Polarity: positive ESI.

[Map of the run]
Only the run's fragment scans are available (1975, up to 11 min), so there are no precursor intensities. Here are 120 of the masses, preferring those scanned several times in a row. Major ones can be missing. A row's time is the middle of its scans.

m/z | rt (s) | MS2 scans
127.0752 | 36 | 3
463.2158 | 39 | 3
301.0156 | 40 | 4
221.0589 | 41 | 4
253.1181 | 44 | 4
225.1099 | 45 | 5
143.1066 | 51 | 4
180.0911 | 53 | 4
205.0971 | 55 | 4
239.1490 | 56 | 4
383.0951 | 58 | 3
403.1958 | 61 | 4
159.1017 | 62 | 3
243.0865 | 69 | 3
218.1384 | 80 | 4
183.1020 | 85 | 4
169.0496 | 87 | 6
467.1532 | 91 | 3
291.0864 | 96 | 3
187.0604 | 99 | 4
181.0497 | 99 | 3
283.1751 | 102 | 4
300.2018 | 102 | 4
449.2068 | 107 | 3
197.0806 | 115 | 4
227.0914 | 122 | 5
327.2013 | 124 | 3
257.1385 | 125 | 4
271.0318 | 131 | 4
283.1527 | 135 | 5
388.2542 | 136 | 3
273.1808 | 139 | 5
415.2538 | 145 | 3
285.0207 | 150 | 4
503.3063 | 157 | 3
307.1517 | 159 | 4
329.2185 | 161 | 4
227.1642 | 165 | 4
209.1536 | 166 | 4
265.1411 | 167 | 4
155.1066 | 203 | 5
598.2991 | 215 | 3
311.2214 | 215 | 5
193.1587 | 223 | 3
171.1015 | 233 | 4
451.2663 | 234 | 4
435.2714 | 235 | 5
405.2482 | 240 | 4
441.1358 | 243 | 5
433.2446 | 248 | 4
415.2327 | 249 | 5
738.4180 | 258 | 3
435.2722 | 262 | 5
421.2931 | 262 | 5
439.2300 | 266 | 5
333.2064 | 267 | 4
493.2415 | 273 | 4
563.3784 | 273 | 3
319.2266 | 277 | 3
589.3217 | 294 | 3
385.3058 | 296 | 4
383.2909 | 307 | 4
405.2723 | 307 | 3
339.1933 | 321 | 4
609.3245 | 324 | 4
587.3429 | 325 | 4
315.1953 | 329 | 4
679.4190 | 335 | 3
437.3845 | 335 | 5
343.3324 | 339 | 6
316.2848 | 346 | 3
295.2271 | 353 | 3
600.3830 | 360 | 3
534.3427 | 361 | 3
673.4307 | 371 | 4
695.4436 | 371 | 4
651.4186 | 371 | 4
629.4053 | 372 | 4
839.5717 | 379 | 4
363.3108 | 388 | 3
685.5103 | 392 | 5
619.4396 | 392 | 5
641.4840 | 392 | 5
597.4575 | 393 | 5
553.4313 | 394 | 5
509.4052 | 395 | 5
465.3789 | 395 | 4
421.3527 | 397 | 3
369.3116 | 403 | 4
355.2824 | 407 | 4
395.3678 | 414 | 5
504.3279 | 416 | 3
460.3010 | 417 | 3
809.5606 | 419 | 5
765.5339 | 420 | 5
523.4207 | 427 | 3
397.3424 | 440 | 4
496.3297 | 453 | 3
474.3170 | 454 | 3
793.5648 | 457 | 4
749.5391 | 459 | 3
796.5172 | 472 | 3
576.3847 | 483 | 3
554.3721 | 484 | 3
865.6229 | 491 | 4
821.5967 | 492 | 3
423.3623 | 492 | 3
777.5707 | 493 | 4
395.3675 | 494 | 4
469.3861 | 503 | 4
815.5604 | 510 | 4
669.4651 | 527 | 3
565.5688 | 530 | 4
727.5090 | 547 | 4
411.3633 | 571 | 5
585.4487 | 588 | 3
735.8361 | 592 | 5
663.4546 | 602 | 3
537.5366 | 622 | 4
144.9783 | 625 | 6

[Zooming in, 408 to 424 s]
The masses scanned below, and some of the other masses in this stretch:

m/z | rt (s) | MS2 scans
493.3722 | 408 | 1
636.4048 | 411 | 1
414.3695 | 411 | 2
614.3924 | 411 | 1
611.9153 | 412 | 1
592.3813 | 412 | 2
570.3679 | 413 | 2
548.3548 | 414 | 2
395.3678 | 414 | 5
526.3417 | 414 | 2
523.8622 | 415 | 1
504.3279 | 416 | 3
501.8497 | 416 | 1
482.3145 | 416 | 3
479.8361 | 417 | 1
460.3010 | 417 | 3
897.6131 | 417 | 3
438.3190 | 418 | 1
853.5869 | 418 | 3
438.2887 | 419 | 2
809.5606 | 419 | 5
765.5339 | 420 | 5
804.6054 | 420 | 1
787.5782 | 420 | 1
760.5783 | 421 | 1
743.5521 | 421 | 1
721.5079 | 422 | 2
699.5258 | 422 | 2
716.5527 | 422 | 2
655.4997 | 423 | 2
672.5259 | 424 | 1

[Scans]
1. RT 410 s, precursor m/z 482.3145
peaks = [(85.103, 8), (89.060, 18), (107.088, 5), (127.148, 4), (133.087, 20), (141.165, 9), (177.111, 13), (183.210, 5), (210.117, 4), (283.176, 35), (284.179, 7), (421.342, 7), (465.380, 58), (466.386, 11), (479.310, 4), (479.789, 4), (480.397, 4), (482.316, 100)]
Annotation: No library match. Formula: undetermined. Fragments with one fitting formula: 127.148 C9H19+, 89.060 C4H9O2+. Possible markers: 89.060 (polyethylene glycol unit).

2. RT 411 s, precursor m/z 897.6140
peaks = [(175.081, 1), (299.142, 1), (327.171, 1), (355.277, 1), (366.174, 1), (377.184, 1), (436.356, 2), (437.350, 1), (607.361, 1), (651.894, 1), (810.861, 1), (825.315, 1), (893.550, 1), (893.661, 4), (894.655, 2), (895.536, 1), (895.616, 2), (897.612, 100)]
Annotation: Best ion formula, uncertain: C44H90NaO16+. Another ion of the same compound would help confirm this.

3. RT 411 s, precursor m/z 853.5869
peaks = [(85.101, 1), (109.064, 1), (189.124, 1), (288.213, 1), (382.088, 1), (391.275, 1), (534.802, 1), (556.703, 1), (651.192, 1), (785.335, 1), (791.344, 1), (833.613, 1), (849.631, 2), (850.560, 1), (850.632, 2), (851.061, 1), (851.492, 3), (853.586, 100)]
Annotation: Best ion formula, uncertain: C42H86NaO15+. Another ion of the same compound would help confirm this.

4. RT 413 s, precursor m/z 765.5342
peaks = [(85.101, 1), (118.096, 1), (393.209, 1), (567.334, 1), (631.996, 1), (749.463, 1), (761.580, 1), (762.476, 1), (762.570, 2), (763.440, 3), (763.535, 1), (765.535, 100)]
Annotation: Best ion formula, uncertain: C38H78NaO13+. Another ion of the same compound would help confirm this.

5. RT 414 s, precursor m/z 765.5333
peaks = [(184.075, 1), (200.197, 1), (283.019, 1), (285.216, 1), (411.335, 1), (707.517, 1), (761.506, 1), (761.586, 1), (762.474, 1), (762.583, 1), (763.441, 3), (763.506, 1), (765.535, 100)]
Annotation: Best ion formula, uncertain: C38H78NaO13+. Another ion of the same compound would help confirm this.

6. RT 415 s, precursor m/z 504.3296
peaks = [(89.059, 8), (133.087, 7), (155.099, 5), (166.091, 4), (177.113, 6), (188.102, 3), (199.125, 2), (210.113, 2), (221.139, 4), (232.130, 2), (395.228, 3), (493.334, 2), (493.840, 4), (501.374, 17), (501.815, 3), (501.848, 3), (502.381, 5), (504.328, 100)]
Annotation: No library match. Formula: undetermined. Fragments with one fitting formula: 89.059 C4H9O2+. Possible markers: 89.059 (polyethylene glycol unit).

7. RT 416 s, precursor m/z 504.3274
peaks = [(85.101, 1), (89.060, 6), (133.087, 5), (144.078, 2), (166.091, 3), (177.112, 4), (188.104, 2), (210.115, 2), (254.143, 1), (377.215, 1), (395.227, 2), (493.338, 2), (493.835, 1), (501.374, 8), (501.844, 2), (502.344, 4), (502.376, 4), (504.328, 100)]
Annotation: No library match. Formula: undetermined. Fragments with one fitting formula: 89.060 C4H9O2+, 85.101 C6H13+. Possible markers: 89.060 (polyethylene glycol unit).

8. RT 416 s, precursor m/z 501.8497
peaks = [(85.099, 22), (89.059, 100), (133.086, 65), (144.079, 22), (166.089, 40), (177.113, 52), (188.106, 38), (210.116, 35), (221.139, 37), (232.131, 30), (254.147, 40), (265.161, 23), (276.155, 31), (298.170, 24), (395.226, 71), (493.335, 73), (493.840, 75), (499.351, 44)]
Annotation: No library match. Formula: undetermined. Fragments with one fitting formula: 133.086 C6H13O3+, 89.059 C4H9O2+. Possible markers: 133.086 (polyethylene glycol unit), 89.059 (polyethylene glycol unit).

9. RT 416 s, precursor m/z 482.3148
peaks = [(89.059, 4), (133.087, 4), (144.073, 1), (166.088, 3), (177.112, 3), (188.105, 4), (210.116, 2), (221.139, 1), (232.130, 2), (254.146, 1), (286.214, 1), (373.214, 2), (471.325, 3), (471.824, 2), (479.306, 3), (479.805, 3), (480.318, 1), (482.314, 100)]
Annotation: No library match. Formula: undetermined. Fragments with one fitting formula: 89.059 C4H9O2+. Possible markers: 89.059 (polyethylene glycol unit).

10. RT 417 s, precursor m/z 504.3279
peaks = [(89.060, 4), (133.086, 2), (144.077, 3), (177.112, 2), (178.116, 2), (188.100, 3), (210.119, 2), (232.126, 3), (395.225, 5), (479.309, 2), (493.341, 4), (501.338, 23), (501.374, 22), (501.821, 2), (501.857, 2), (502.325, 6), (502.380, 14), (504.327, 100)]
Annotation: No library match. Formula: undetermined. Fragments with one fitting formula: 144.077 C5H10N3O2+, 133.086 C6H13O3+.

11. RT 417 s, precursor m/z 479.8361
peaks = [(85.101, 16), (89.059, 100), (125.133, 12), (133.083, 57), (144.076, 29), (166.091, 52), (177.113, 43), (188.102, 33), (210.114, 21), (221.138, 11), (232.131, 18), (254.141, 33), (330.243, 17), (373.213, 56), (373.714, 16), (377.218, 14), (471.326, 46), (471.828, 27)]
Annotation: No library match. Formula: undetermined. Fragments with one fitting formula: 144.076 C5H10N3O2+, 125.133 C9H17+, 89.059 C4H9O2+, 85.101 C6H13+. Possible markers: 89.059 (polyethylene glycol unit).

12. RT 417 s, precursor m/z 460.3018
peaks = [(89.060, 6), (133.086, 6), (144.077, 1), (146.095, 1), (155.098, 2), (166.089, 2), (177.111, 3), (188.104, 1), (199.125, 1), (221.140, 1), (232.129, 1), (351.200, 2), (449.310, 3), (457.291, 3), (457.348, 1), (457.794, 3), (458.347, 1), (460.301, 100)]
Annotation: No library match. Formula: undetermined. Fragments with one fitting formula: 133.086 C6H13O3+, 89.060 C4H9O2+. Possible markers: 133.086 (polyethylene glycol unit), 89.060 (polyethylene glycol unit).

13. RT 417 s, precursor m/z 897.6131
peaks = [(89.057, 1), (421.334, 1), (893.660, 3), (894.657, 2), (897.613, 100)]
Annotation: Best ion formula, uncertain: C44H90NaO16+. Another ion of the same compound would help confirm this.

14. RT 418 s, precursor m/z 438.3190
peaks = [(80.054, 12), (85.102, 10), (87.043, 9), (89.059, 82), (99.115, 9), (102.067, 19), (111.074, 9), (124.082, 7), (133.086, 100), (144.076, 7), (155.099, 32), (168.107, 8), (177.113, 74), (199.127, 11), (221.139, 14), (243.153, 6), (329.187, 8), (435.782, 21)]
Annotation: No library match. Formula: undetermined. Fragments with one fitting formula: 144.076 C5H10N3O2+, 133.086 C6H13O3+, 89.059 C4H9O2+, 85.102 C6H13+. Possible markers: 133.086 (polyethylene glycol unit), 89.059 (polyethylene glycol unit).

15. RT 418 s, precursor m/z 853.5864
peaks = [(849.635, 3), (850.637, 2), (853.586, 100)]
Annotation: Best ion formula, uncertain: C42H86NaO15+. Another ion of the same compound would help confirm this.

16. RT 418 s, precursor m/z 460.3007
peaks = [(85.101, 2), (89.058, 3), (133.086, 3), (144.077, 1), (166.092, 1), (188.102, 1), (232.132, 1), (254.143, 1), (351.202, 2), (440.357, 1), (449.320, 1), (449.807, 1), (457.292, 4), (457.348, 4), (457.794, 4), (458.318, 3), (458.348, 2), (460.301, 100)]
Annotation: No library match. Formula: undetermined. Fragments with one fitting formula: 85.101 C6H13+.

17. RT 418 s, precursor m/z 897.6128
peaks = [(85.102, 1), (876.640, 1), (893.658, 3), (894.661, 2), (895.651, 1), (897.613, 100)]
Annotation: Best ion formula, uncertain: C44H90NaO16+. Another ion of the same compound would help confirm this.

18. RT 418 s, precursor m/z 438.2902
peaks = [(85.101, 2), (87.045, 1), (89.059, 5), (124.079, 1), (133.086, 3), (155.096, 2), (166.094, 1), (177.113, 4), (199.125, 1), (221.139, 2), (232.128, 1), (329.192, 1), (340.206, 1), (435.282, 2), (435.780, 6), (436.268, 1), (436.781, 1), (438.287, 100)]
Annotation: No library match. Formula: undetermined. Fragments with one fitting formula: 133.086 C6H13O3+, 89.059 C4H9O2+, 85.101 C6H13+. Possible markers: 133.086 (polyethylene glycol unit), 89.059 (polyethylene glycol unit).

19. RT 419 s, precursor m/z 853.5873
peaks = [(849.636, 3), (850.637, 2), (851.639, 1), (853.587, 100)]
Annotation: Best ion formula, uncertain: C42H86NaO15+. Another ion of the same compound would help confirm this.

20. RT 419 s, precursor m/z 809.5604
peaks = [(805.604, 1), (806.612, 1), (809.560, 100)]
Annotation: Best ion formula, uncertain: C40H82NaO14+. Another ion of the same compound would help confirm this.

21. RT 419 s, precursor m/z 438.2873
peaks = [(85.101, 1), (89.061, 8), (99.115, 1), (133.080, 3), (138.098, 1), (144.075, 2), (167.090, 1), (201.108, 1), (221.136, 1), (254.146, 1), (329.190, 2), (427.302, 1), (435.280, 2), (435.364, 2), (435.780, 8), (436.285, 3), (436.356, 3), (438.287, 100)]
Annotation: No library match. Formula: undetermined. Fragments with one fitting formula: 85.101 C6H13+.

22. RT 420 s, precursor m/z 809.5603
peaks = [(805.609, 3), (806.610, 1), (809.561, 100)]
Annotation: Best ion formula, uncertain: C40H82NaO14+. Another ion of the same compound would help confirm this.

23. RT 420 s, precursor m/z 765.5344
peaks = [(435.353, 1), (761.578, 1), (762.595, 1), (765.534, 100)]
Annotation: Best ion formula, uncertain: C38H78NaO13+. Another ion of the same compound would help confirm this.

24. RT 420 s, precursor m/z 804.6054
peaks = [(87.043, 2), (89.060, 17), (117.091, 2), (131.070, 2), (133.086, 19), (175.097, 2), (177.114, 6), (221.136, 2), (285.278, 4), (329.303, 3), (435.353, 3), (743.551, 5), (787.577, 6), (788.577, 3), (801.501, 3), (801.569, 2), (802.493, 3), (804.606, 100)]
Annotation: Best ion formula, uncertain: C40H86NO14+. Estimated probability 0.78.
Assigned peaks:
- 87.043 C4H7O2+
- 89.060 C4H9O2+
- 117.091 C6H13O2+
- 131.070 C6H11O3+
- 133.086 C6H13O3+
- 285.278 C18H37O2+
- 329.303 C20H41O3+
- 743.551 C38H79O13+ loss of C2H7NO
- 787.577 C40H83O14+ loss of NH3
- 804.606 C40H86NO14+ precursor

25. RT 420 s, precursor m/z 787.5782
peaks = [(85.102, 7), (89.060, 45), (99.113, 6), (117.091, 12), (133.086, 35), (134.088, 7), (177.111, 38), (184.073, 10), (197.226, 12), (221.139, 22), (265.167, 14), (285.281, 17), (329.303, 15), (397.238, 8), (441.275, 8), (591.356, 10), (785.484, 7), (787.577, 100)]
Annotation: Best ion formula, uncertain: C40H83O14+. Another ion of the same compound would help confirm this. Estimated probability 0.75.
Assigned peaks:
- 89.060 C4H9O2+
- 117.091 C6H13O2+
- 133.086 C6H13O3+
- 197.226 C14H29+
- 329.303 C20H41O3+
- 397.238 C25H33O4+
- 591.356 C26H55O14+
- 787.577 C40H83O14+ precursor

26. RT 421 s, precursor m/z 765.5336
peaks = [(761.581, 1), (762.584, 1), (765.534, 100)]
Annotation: Best ion formula, uncertain: C38H78NaO13+. Another ion of the same compound would help confirm this.

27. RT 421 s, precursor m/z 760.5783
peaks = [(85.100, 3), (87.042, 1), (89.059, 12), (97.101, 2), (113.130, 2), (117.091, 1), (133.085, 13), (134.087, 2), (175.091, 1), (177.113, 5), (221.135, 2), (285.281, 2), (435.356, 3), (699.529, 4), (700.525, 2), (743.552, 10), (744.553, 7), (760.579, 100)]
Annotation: Composition C38H82NO13+; not identified further. Estimated probability 0.96. Class: Organooxygen compounds.
Assigned peaks:
- 85.100 C6H13+
- 89.059 C4H9O2+
- 97.101 C7H13+
- 117.091 C6H13O2+
- 133.085 C6H13O3+
- 743.552 C38H79O13+ loss of NH3
- 760.579 C38H82NO13+ precursor

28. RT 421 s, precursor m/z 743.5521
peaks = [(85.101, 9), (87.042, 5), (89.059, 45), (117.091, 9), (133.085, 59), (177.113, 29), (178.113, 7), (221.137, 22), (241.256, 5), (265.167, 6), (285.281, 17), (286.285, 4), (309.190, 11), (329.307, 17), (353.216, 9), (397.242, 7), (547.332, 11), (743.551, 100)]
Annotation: Ion C38H79O13+, likely [M+H]+ of C38H78O13; structure open. Estimated probability 0.80. Class: Organooxygen compounds.
Assigned peaks:
- 85.101 C6H13+
- 89.059 C4H9O2+
- 117.091 C6H13O2+
- 133.085 C6H13O3+
- 221.137 C10H21O5+
- 309.190 C14H29O7+
- 353.216 C16H33O8+
- 397.242 C18H37O9+
- 547.332 C24H51O13+
- 743.551 C38H79O13+ precursor
Possible structures for C38H78O13 [M+H]+ (probability):
- CCCCCCCCCCCCCCOCCOCCOCCOCCOCCOCCOCCOCCOCCOCCOCCOCCO, p=46%
- not listed, p=54%

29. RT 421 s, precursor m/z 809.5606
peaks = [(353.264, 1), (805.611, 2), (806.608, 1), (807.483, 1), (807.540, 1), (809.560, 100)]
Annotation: Best ion formula, uncertain: C40H82NaO14+. Another ion of the same compound would help confirm this.

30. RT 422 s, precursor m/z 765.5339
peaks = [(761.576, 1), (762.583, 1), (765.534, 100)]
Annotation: Appears at about the same time as scan 28, and together they fit one molecule, C38H78O13, as [M+H]+ there and [M+Na]+ here. So this ion is probably C38H78NaO13+.

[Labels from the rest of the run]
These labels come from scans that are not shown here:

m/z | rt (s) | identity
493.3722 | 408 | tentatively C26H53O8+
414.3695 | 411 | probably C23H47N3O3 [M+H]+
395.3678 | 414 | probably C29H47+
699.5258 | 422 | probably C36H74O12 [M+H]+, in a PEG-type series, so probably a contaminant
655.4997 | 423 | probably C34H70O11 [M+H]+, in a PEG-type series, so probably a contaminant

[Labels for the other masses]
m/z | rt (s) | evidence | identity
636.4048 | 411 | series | probably an ethoxylated polymer, in a series 44.026 Da apart in neutral mass
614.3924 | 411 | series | probably an ethoxylated polymer, in a series 44.026 Da apart in neutral mass
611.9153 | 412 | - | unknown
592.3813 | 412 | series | probably an ethoxylated polymer, in a series 44.026 Da apart in neutral mass
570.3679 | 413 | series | probably an ethoxylated polymer, in a series 44.026 Da apart in neutral mass
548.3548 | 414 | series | probably an ethoxylated polymer, in a series 44.026 Da apart in neutral mass
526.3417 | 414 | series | probably an ethoxylated polymer, in a series 44.026 Da apart in neutral mass
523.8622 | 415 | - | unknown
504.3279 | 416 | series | probably an ethoxylated polymer, in a series 44.026 Da apart in neutral mass
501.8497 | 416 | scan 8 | unknown
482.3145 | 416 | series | probably an ethoxylated polymer, in a series 44.026 Da apart in neutral mass
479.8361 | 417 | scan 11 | unknown
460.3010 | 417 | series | probably an ethoxylated polymer, in a series 44.026 Da apart in neutral mass
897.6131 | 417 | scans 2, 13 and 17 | tentatively C44H90NaO16+
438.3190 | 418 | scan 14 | unknown
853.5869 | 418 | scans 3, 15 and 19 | tentatively C42H86NaO15+
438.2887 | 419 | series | probably an ethoxylated polymer, in a series 44.026 Da apart in neutral mass
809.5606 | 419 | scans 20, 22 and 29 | tentatively C40H82NaO14+
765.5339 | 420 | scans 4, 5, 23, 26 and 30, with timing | probably [M+Na]+ of the molecule that gives 743.5521 (C38H78O13), in a PEG-type series, so probably a contaminant
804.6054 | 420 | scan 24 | tentatively C40H86NO14+
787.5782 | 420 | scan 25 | tentatively C40H83O14+, in a PEG-type series, so probably a contaminant
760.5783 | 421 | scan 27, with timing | probably [M+NH4]+ of the molecule that gives 743.5521 (C38H78O13), in a PEG-type series, so probably a contaminant
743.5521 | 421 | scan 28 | probably C38H78O13 [M+H]+, in a PEG-type series, so probably a contaminant
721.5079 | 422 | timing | probably [M+Na]+ of the molecule that gives 699.5258 (C36H74O12), in a PEG-type series, so probably a contaminant
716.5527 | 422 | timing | probably [M+NH4]+ of the molecule that gives 699.5258 (C36H74O12), in a PEG-type series, so probably a contaminant
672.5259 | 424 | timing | probably [M+NH4]+ of the molecule that gives 655.4997 (C34H70O11), in a PEG-type series, so probably a contaminant

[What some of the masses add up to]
- At 421 s, 3 masses probably come from one molecule, C38H78O13, in a PEG-type series, so probably a contaminant: 743.5521 [M+H]+, 765.5339 [M+Na]+ and 760.5783 [M+NH4]+.
- At 422 s, 3 masses probably come from one molecule, C36H74O12, in a PEG-type series, so probably a contaminant: 699.5258 [M+H]+, 721.5079 [M+Na]+ and 716.5527 [M+NH4]+.
- At 423 s, 2 masses probably come from one molecule, C34H70O11, in a PEG-type series, so probably a contaminant: 655.4997 [M+H]+ and 672.5259 [M+NH4]+.